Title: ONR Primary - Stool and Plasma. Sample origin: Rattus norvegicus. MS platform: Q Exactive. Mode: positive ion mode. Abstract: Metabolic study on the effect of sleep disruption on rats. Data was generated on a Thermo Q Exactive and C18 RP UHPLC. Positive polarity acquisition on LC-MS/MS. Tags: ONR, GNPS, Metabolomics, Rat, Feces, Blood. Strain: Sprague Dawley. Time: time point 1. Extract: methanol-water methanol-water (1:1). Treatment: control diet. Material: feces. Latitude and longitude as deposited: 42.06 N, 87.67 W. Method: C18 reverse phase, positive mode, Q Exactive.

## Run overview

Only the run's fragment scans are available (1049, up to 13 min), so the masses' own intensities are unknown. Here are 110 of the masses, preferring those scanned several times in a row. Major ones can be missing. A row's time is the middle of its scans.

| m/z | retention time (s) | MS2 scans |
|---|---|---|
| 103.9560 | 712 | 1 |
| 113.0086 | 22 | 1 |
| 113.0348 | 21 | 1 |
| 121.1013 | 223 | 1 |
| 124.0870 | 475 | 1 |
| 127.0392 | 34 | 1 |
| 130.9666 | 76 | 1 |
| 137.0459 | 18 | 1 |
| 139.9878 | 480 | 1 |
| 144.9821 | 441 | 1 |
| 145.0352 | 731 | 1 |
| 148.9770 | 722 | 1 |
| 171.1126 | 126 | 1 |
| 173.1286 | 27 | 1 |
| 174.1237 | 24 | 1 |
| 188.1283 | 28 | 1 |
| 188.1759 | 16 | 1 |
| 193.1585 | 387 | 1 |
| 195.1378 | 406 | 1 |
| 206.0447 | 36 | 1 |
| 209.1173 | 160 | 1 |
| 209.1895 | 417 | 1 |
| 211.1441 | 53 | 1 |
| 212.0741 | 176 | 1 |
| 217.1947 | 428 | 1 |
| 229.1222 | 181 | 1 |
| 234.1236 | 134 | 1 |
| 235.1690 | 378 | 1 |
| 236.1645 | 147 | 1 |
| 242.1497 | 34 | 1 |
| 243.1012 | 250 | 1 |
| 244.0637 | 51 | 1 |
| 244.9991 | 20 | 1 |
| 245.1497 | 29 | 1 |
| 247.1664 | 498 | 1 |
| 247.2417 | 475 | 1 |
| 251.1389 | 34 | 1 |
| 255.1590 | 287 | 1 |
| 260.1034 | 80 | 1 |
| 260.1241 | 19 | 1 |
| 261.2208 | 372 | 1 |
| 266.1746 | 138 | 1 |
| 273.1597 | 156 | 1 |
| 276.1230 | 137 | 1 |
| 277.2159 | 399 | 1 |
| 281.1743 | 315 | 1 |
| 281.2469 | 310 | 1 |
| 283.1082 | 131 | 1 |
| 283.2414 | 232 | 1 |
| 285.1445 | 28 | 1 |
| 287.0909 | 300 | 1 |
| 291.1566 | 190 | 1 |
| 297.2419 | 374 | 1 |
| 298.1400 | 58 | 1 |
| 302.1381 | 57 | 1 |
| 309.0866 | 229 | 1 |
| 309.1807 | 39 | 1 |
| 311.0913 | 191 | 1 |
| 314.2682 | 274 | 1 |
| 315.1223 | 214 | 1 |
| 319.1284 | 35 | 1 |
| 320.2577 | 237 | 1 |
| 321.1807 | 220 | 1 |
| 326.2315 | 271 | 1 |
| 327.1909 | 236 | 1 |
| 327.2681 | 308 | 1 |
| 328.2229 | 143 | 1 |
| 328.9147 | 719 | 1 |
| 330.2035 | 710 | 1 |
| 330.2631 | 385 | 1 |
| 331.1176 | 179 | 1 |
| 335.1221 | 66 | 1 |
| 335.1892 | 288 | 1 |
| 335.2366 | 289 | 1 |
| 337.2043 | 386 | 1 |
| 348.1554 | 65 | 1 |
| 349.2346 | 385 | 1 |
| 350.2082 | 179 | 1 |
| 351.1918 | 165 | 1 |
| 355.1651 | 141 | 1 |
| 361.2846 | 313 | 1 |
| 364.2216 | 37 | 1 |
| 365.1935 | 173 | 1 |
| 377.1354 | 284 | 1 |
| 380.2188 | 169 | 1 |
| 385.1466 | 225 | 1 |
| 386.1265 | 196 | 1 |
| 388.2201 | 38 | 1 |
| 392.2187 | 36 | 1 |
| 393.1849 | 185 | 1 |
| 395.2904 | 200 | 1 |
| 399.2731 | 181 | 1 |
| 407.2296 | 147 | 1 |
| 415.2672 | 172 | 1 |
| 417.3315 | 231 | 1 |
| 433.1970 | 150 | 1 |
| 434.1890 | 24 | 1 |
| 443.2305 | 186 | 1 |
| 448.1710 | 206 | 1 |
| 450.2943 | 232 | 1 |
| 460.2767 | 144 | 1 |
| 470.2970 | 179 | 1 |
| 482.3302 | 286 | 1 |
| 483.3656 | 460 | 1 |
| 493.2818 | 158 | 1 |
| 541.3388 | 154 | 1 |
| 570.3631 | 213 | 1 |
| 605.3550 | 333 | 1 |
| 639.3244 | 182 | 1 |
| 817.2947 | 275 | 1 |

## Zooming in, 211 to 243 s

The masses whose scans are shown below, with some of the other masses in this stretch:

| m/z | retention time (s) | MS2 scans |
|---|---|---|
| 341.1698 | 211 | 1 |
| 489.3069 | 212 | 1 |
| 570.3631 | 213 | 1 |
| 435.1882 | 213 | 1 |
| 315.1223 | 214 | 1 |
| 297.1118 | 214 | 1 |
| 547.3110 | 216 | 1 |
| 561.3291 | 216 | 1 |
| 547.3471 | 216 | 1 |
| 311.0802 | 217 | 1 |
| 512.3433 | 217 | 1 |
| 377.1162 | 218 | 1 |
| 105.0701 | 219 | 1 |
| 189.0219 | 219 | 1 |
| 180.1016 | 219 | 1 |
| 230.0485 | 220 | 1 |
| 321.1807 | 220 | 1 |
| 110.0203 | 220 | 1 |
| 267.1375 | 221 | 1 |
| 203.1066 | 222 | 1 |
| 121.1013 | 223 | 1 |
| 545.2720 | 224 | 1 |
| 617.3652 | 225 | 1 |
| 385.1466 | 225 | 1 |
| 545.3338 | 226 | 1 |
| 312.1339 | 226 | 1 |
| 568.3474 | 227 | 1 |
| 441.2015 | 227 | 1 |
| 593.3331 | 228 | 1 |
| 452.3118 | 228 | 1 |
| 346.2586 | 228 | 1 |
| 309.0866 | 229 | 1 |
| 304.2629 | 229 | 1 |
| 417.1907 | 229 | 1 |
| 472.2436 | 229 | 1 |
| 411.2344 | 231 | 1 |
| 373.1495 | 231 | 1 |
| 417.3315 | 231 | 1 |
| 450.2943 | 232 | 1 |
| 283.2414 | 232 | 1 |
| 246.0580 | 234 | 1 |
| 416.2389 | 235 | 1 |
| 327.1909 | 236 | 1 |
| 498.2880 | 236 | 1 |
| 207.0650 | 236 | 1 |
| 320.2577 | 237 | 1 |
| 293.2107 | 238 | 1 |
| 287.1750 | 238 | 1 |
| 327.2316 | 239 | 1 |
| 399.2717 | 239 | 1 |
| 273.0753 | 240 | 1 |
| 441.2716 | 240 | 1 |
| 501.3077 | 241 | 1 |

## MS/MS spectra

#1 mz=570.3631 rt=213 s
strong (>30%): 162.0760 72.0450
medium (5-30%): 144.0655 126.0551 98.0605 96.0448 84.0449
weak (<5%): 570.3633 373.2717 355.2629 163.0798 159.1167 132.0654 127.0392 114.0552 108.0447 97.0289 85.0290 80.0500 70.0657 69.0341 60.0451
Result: C30H52NO9+; most likely C30H51NO9 as [M+H]+. No structure assigned. Likely class: Steroids and steroid derivatives.
Fragment ions:
  m/z 72.0450 C3H6NO+
  m/z 84.0449 C4H6NO+
  m/z 96.0448 C5H6NO+
  m/z 98.0605 C5H8NO+
  m/z 126.0551 C6H8NO2+
  m/z 144.0655 C6H10NO3+
  m/z 162.0760 C6H12NO4+
  m/z 570.3633 precursor

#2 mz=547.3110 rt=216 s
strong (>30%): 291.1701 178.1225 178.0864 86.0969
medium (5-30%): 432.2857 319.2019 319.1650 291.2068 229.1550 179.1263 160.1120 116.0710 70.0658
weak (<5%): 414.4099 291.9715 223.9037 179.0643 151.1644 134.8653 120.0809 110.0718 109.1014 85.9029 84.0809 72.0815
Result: C28H43N4O7+; most likely C28H42N4O7 as [M+H]+. No structure assigned.
Fragment ions:
  m/z 70.0658 C4H8N+
  m/z 86.0969 C5H12N+
  m/z 116.0710 C5H10NO2+
  m/z 160.1120 C11H14N+
  m/z 178.0864 C10H12NO2+
  m/z 178.1225 C11H16NO+
  m/z 229.1550 C11H21N2O3+
  m/z 291.1701 C16H23N2O3+
  m/z 291.2068 C17H27N2O2+
  m/z 319.1650 C17H23N2O4+
  m/z 319.2019 C18H27N2O3+
  m/z 432.2857 C24H38N3O4+

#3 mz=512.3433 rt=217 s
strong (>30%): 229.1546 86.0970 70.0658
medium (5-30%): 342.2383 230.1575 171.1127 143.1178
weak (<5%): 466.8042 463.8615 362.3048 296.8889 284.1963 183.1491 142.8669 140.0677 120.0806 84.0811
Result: C25H46N5O6+; most likely C25H45N5O6 as [M+H]+. No structure assigned.
Fragment ions:
  m/z 70.0658 C4H8N+
  m/z 86.0970 C5H12N+
  m/z 143.1178 C7H15N2O+
  m/z 171.1127 C8H15N2O2+
  m/z 183.1491 C10H19N2O+
  m/z 229.1546 C11H21N2O3+
  m/z 342.2383 C17H32N3O4+

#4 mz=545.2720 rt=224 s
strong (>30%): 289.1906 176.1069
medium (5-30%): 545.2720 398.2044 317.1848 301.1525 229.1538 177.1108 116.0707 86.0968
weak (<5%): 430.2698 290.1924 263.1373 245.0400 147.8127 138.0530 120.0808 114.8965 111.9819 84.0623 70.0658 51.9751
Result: C29H38N4NaO5+; most likely C29H38N4O5 as [M+Na]+. No structure assigned. Another ion of the same compound would help confirm this.
Fragment ions:
  m/z 70.0658 C4H8N+
  m/z 86.0968 C5H12N+
  m/z 116.0707 C5H10NO2+
  m/z 176.1069 C11H14NO+
  m/z 289.1906 C17H25N2O2+
  m/z 301.1525 C15H22N2NaO3+
  m/z 317.1848 C16H26N2NaO3+
  m/z 398.2044 C20H29N3NaO4+
  m/z 430.2698 C24H36N3O4+
  m/z 545.2720 precursor

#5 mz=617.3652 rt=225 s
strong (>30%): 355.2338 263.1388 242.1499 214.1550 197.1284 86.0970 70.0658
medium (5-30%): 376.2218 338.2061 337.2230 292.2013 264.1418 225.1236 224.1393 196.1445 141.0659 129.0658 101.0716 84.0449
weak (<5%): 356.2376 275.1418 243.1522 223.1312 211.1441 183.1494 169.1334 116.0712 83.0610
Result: C31H49N6O7+; most likely C31H48N6O7 as [M+H]+. No structure assigned.
Fragment ions:
  m/z 70.0658 C4H8N+
  m/z 84.0449 C4H6NO+
  m/z 86.0970 C5H12N+
  m/z 101.0716 C4H9N2O+
  m/z 129.0658 C5H9N2O2+
  m/z 141.0659 C6H9N2O2+
  m/z 196.1445 C10H18N3O+
  m/z 197.1284 C10H17N2O2+
  m/z 214.1550 C10H20N3O2+
  m/z 224.1393 C11H18N3O2+
  m/z 225.1236 C11H17N2O3+
  m/z 242.1499 C11H20N3O3+
  m/z 263.1388 C14H19N2O3+
  m/z 355.2338 C17H31N4O4+

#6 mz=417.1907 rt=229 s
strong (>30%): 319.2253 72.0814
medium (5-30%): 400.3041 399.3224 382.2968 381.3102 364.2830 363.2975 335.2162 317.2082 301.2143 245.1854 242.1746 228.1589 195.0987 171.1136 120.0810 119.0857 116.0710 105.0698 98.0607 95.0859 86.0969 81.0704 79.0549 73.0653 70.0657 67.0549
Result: Fragments with one fitting formula: 171.1136 C8H15N2O2+, 120.0810 C8H10N+, 119.0857 C9H11+, 116.0710 C5H10NO2+, 105.0698 C8H9+, 98.0607 C5H8NO+, 95.0859 C7H11+, 86.0969 C5H12N+, 81.0704 C6H9+, 79.0549 C6H7+, 73.0653 C4H9O+, 72.0814 C4H10N+, 70.0657 C4H8N+, 67.0549 C5H7+. Ranked ion formulas (unconfirmed): C16H29N6O5S+ 0.10.

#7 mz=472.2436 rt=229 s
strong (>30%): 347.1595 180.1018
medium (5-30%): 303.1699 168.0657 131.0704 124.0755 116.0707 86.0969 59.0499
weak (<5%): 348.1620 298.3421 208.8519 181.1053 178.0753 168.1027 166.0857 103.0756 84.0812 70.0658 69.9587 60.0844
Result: Best ion formula, uncertain: C25H34N3O6+. Another ion of the same compound would help confirm this.
Fragment ions:
  m/z 59.0499 C3H7O+
  m/z 70.0658 C4H8N+
  m/z 84.0812 C5H10N+
  m/z 86.0969 C5H12N+
  m/z 116.0707 C5H10NO2+
  m/z 124.0755 C7H10NO+
  m/z 131.0704 C6H11O3+
  m/z 168.0657 C8H10NO3+
  m/z 180.1018 C10H14NO2+
  m/z 303.1699 C17H23N2O3+
  m/z 347.1595 C18H23N2O5+

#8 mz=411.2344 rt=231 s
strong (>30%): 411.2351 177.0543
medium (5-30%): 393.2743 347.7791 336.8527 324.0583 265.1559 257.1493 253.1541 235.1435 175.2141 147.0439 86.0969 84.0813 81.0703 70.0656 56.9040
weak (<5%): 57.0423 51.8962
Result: Fragments with one fitting formula: 86.0969 C5H12N+, 84.0813 C5H10N+, 81.0703 C6H9+, 70.0656 C4H8N+.

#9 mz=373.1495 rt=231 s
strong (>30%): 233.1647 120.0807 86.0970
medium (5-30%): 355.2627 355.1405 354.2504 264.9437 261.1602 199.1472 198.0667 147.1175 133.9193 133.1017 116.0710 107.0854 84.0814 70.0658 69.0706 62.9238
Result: Precursor loses H2O to 355.1405. Fragments with one fitting formula: 147.1175 C11H15+, 133.1017 C10H13+, 120.0807 C8H10N+, 116.0710 C5H10NO2+, 107.0854 C8H11+, 86.0970 C5H12N+, 84.0814 C5H10N+, 70.0658 C4H8N+, 69.0706 C5H9+. Ranked ion formulas (unconfirmed): C18H21N4O5+ 0.09.

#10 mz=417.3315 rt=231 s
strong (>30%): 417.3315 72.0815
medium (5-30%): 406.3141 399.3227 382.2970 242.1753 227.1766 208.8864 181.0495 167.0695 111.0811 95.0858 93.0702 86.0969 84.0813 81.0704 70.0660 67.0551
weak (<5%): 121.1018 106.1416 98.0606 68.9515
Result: The ion is C22H45N2O5+. This scan alone may not settle the call.
Fragment ions:
  m/z 67.0551 C5H7+
  m/z 70.0660 C4H8N+
  m/z 72.0815 C4H10N+
  m/z 81.0704 C6H9+
  m/z 84.0813 C5H10N+
  m/z 86.0969 C5H12N+
  m/z 93.0702 C7H9+
  m/z 95.0858 C7H11+
  m/z 98.0606 C5H8NO+
  m/z 111.0811 C7H11O+
  m/z 121.1018 C9H13+
  m/z 181.0495 C9H9O4+
  m/z 227.1766 C12H23N2O2+
  m/z 242.1753 C13H24NO3+
  m/z 382.2970 C22H40NO4+ loss of H2O + NH3
  m/z 399.3227 C22H43N2O4+ loss of H2O
  m/z 417.3315 precursor

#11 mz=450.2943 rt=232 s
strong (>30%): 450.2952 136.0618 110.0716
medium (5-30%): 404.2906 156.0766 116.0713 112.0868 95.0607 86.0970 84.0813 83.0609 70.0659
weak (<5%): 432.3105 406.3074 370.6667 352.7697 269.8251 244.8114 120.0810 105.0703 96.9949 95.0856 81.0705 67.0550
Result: Best ion formula, uncertain: C24H40N3O5+. This scan alone may not settle the call.
Fragment ions:
  m/z 67.0550 C5H7+
  m/z 70.0659 C4H8N+
  m/z 81.0705 C6H9+
  m/z 83.0609 C4H7N2+
  m/z 84.0813 C5H10N+
  m/z 86.0970 C5H12N+
  m/z 95.0607 C5H7N2+
  m/z 95.0856 C7H11+
  m/z 105.0703 C8H9+
  m/z 110.0716 C5H8N3+
  m/z 112.0868 C5H10N3+
  m/z 116.0713 C5H10NO2+
  m/z 120.0810 C8H10N+
  m/z 156.0766 C6H10N3O2+
  m/z 404.2906 C23H38N3O3+ loss of CH2O2
  m/z 406.3074 C23H40N3O3+ loss of CO2
  m/z 450.2952 precursor

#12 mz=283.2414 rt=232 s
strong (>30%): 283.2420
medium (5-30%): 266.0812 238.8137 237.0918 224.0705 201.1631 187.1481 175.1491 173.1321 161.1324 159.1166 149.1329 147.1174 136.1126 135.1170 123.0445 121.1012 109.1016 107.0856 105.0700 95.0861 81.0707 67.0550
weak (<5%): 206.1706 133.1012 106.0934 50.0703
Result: Best ion formula, uncertain: C21H31+.
Fragment ions:
  m/z 67.0550 C5H7+
  m/z 81.0707 C6H9+
  m/z 95.0861 C7H11+
  m/z 105.0700 C8H9+
  m/z 107.0856 C8H11+
  m/z 109.1016 C8H13+
  m/z 121.1012 C9H13+
  m/z 133.1012 C10H13+
  m/z 135.1170 C10H15+
  m/z 147.1174 C11H15+
  m/z 149.1329 C11H17+
  m/z 159.1166 C12H15+
  m/z 161.1324 C12H17+
  m/z 173.1321 C13H17+
  m/z 175.1491 C13H19+
  m/z 187.1481 C14H19+ loss of C7H12
  m/z 283.2420 precursor
Candidates for C21H34O2 [M+H-2H2O]+, with the chance of each:
  3alpha-hydroxy-5alpha-pregnan-20-one, CC(=O)C1CCC2C3CCC4CC(O)CCC4(C)C3CCC12C (23%)
  C=CC1CCC2C3C(O)CC4CC(O)CCC4(C)C3CCC12C (10%)
  C=CC1CCC2C3CCC4CC(O)CCC4(C)C3CC(O)C12C (6%)
  not listed (61%)

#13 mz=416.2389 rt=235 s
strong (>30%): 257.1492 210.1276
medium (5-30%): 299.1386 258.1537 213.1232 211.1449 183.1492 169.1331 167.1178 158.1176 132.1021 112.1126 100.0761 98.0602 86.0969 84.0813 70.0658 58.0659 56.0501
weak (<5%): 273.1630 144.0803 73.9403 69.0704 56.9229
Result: Ranked ion formulas (unconfirmed): C19H34N3O7+ 0.59. If right, neutral C19H33N3O7, [M+H]+. Assuming C19H34N3O7+: peaks explained: 299.1386 C17H19N2O3+, 257.1492 C12H21N2O4+, 213.1232 C10H17N2O3+, 211.1449 C11H19N2O2+, 210.1276 C15H16N+, 183.1492 C10H19N2O+, 169.1331 C9H17N2O+, 167.1178 C9H15N2O+, 158.1176 C8H16NO2+, 144.0803 C10H10N+, 132.1021 C6H14NO2+, 112.1126 C7H14N+, 100.0761 C5H10NO+, 98.0602 C5H8NO+, 86.0969 C5H12N+, 84.0813 C5H10N+, 70.0658 C4H8N+, 69.0704 C5H9+, 58.0659 C3H8N+, 56.0501 C3H6N+.

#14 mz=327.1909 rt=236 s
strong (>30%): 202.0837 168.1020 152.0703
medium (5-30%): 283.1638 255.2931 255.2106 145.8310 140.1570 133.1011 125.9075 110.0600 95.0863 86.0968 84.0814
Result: Ranked ion formulas (unconfirmed): C16H27N2O5+ 0.84. If right, neutral C16H26N2O5, [M+H]+. Assuming C16H27N2O5+: assigned product ions: 168.1020 C9H14NO2+, 152.0703 C8H10NO2+, 133.1011 C10H13+, 110.0600 C6H8NO+, 95.0863 C7H11+, 86.0968 C5H12N+, 84.0814 C5H10N+.

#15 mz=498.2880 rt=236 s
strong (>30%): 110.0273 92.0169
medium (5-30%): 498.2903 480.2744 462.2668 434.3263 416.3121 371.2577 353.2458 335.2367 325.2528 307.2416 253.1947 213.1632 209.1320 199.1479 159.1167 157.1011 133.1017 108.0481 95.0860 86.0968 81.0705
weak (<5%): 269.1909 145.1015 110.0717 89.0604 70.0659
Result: Best ion formula, uncertain: C26H44NO6S+. Likely class: Steroids and steroid derivatives.
Fragment ions:
  m/z 70.0659 C4H8N+
  m/z 81.0705 C6H9+
  m/z 86.0968 C5H12N+
  m/z 92.0169 C2H6NOS+
  m/z 95.0860 C7H11+
  m/z 108.0481 C3H10NOS+
  m/z 110.0273 C2H8NO2S+
  m/z 133.1017 C10H13+
  m/z 145.1015 C11H13+
  m/z 157.1011 C12H13+
  m/z 159.1167 C12H15+
  m/z 199.1479 C15H19+
  m/z 209.1320 C16H17+
  m/z 213.1632 C16H21+
  m/z 253.1947 C19H25+
  m/z 269.1909 C19H25O+
  m/z 307.2416 C23H31+
  m/z 325.2528 C23H33O+
  m/z 335.2367 C24H31O+
  m/z 371.2577 C24H35O3+
  m/z 434.3263 C26H44NO4+ loss of O2S
  m/z 462.2668 C26H40NO4S+ loss of 2 H2O
  m/z 498.2903 precursor

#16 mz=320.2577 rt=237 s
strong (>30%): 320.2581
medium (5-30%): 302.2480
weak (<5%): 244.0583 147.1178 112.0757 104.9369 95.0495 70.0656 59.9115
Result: The ion is C20H34NO2+.
Fragment ions:
  m/z 70.0656 C4H8N+
  m/z 95.0495 C6H7O+
  m/z 112.0757 C6H10NO+
  m/z 147.1178 C11H15+
  m/z 302.2480 C20H32NO+ loss of H2O
  m/z 320.2581 precursor
Candidates for C20H33NO2 [M+H]+, with the chance of each:
  CC(=O)N1CCC2C3CCC4CC(O)CCC4(C)C3CCC21C (26%)
  CC1CC2N(C)C(=O)CCC2(C)C2CCC3(C)CC(O)CC3C12 (10%)
  CN1C(=O)CCC2(C)C3CCC4(C)C(CCC4(C)O)C3CCC12 (9%)
  CC(=O)C1CCC2C3CNC4CC(O)CCC4(C)C3CCC12C (9%)
  CN1C(=O)CCC2C3CCC4CC(O)CCC4(C)C3CCC21C (8%)
  not listed (38%)

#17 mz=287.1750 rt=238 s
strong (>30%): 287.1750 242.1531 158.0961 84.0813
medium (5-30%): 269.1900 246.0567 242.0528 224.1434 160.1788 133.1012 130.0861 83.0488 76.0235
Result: Best ion formula, uncertain: C17H23N2O2+.
Fragment ions:
  m/z 83.0488 C5H7O+
  m/z 84.0813 C5H10N+
  m/z 130.0861 C6H12NO2+
  m/z 133.1012 C10H13+
  m/z 158.0961 C11H12N+
  m/z 224.1434 C16H18N+ loss of CH5NO2
  m/z 287.1750 precursor

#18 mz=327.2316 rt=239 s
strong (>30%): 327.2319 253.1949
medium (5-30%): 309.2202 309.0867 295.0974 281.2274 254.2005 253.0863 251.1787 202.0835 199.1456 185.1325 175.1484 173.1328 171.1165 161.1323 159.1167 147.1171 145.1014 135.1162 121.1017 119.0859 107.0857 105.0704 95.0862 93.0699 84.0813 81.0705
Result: Precursor loses CH2O2 to 281.2274. Fragments with one fitting formula: 173.1328 C13H17+, 171.1165 C13H15+, 161.1323 C12H17+, 159.1167 C12H15+, 147.1171 C11H15+, 145.1014 C11H13+, 121.1017 C9H13+, 119.0859 C9H11+, 107.0857 C8H11+, 105.0704 C8H9+, 95.0862 C7H11+, 93.0699 C7H9+, 84.0813 C5H10N+, 81.0705 C6H9+.

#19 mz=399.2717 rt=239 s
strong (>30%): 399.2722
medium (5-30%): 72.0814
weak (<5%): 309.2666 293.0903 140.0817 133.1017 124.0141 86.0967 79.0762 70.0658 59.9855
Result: Fragments with one fitting formula: 140.0817 C6H10N3O+, 133.1017 C10H13+, 86.0967 C5H12N+, 72.0814 C4H10N+, 70.0658 C4H8N+.

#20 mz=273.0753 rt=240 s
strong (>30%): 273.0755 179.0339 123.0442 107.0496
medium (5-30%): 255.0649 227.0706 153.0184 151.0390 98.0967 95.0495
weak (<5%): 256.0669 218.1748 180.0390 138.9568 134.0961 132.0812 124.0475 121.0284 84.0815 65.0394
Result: [M+H]+ of C15H12O5; best candidate, uncertain: BIDD:ER0071, O=C1c2c(O)cc(O)cc2OCC1c1ccc(O)cc1. Likely class: Isoflavonoids.
Fragment ions:
  m/z 95.0495 C6H7O+
  m/z 107.0496 C7H7O+
  m/z 121.0284 C7H5O2+
  m/z 123.0442 C7H7O2+
  m/z 151.0390 C8H7O3+
  m/z 153.0184 C7H5O4+
  m/z 179.0339 C9H7O4+ loss of C6H6O
  m/z 227.0706 C14H11O3+ loss of CH2O2
  m/z 255.0649 C15H11O4+ loss of H2O
  m/z 273.0755 precursor
Candidates for C15H12O5 [M+H]+, with the chance of each:
  BIDD:ER0071, O=C1c2c(O)cc(O)cc2OCC1c1ccc(O)cc1 (52%)
  6-Hydroxydihydrodaidzein, O=C1c2cc(O)c(O)cc2OCC1c1ccc(O)cc1 (18%)
  8-Hydroxydihydrodaidzein, O=C1c2ccc(O)c(O)c2OCC1c1ccc(O)cc1 (5%)
  7,8-dihydroxy-3-(4-hydroxyphenyl)-3,4-dihydrochromen-2-one, O=C1Oc2c(ccc(O)c2O)CC1c1ccc(O)cc1 (4%)
  not listed (21%)

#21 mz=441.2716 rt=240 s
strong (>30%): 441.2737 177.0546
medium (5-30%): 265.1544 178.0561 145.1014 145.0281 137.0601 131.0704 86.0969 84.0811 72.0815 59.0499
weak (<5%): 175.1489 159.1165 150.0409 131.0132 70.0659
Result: Best ion formula, uncertain: C24H38N2NaO4+. This scan alone may not settle the call.
Fragment ions:
  m/z 59.0499 C3H7O+
  m/z 70.0659 C4H8N+
  m/z 72.0815 C4H10N+
  m/z 84.0811 C5H10N+
  m/z 86.0969 C5H12N+
  m/z 131.0704 C6H11O3+
  m/z 137.0601 C8H9O2+
  m/z 145.0281 C9H5O2+
  m/z 145.1014 C11H13+
  m/z 159.1165 C12H15+
  m/z 175.1489 C13H19+
  m/z 177.0546 C10H9O3+
  m/z 265.1544 C14H21N2O3+
  m/z 441.2737 precursor
Candidates for C24H38N2O4 [M+Na]+, with the chance of each:
  CCCCCCCCCC(=O)NCCCCNC(=O)C=Cc1ccc(O)c(OC)c1 (in silico) (12%)
  not listed (88%)

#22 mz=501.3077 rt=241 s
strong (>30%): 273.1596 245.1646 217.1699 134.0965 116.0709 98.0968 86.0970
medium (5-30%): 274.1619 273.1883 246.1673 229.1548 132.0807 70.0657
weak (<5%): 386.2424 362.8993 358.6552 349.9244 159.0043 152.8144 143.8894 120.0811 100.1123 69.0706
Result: Fragments with one fitting formula: 134.0965 C9H12N+, 132.0807 C9H10N+, 116.0709 C5H10NO2+, 98.0968 C6H12N+, 86.0970 C5H12N+, 70.0657 C4H8N+.

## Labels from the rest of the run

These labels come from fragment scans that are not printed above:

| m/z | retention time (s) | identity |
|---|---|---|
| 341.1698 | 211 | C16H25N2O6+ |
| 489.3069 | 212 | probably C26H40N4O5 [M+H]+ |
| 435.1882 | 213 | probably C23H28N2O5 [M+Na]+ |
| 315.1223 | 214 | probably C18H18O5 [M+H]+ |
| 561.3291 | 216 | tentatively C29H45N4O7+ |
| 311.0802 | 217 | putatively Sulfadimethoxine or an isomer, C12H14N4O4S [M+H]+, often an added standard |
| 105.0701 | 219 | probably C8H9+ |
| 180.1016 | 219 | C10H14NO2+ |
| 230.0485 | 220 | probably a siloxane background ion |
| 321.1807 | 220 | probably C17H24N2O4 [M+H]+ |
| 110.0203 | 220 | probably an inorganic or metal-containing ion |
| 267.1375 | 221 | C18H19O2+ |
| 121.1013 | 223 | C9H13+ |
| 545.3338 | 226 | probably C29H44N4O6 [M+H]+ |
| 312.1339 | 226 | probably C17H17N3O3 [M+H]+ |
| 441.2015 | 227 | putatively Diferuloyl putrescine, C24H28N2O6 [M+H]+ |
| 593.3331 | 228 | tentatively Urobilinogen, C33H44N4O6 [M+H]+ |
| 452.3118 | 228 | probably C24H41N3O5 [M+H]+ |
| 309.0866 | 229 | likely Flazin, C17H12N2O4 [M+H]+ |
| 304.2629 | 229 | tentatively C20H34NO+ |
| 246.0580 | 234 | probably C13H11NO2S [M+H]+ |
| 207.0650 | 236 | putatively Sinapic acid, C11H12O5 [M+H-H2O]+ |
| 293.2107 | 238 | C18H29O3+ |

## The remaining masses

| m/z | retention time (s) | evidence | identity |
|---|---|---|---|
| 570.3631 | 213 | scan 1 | probably C30H51NO9 [M+H]+ |
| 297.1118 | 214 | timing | probably [M+H-H2O]+ of the molecule that gives 315.1223 (C18H18O5) |
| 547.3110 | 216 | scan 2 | probably C28H42N4O7 [M+H]+ |
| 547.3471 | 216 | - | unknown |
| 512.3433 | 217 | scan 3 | probably C25H45N5O6 [M+H]+ |
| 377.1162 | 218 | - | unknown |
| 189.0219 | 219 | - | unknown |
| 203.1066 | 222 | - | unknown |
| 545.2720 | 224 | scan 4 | probably C29H38N4O5 [M+Na]+ |
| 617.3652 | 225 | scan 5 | probably C31H48N6O7 [M+H]+ |
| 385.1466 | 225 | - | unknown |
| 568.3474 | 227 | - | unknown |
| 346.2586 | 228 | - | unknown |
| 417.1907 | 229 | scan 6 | unknown |
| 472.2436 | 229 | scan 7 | tentatively C25H34N3O6+ |
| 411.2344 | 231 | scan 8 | unknown |
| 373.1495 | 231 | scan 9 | unknown |
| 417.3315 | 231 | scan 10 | probably C22H45N2O5+ |
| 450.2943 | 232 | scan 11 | tentatively C24H40N3O5+ |
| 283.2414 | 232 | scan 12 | tentatively C21H31+ |
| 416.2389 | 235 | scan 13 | unknown |
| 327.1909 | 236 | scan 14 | unknown |
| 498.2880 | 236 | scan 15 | tentatively C26H44NO6S+ |
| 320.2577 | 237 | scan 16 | C20H34NO2+ |
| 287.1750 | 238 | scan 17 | tentatively C17H23N2O2+ |
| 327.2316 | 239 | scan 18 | unknown |
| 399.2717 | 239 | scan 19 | unknown |
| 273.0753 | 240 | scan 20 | tentatively BIDD:ER0071, C15H12O5 [M+H]+ |
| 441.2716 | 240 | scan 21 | tentatively C24H38N2NaO4+ |
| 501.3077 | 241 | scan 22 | unknown |

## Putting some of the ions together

- At 214 s, 2 masses probably come from one molecule, C18H18O5: 315.1223 [M+H]+ and 297.1118 [M+H-H2O]+.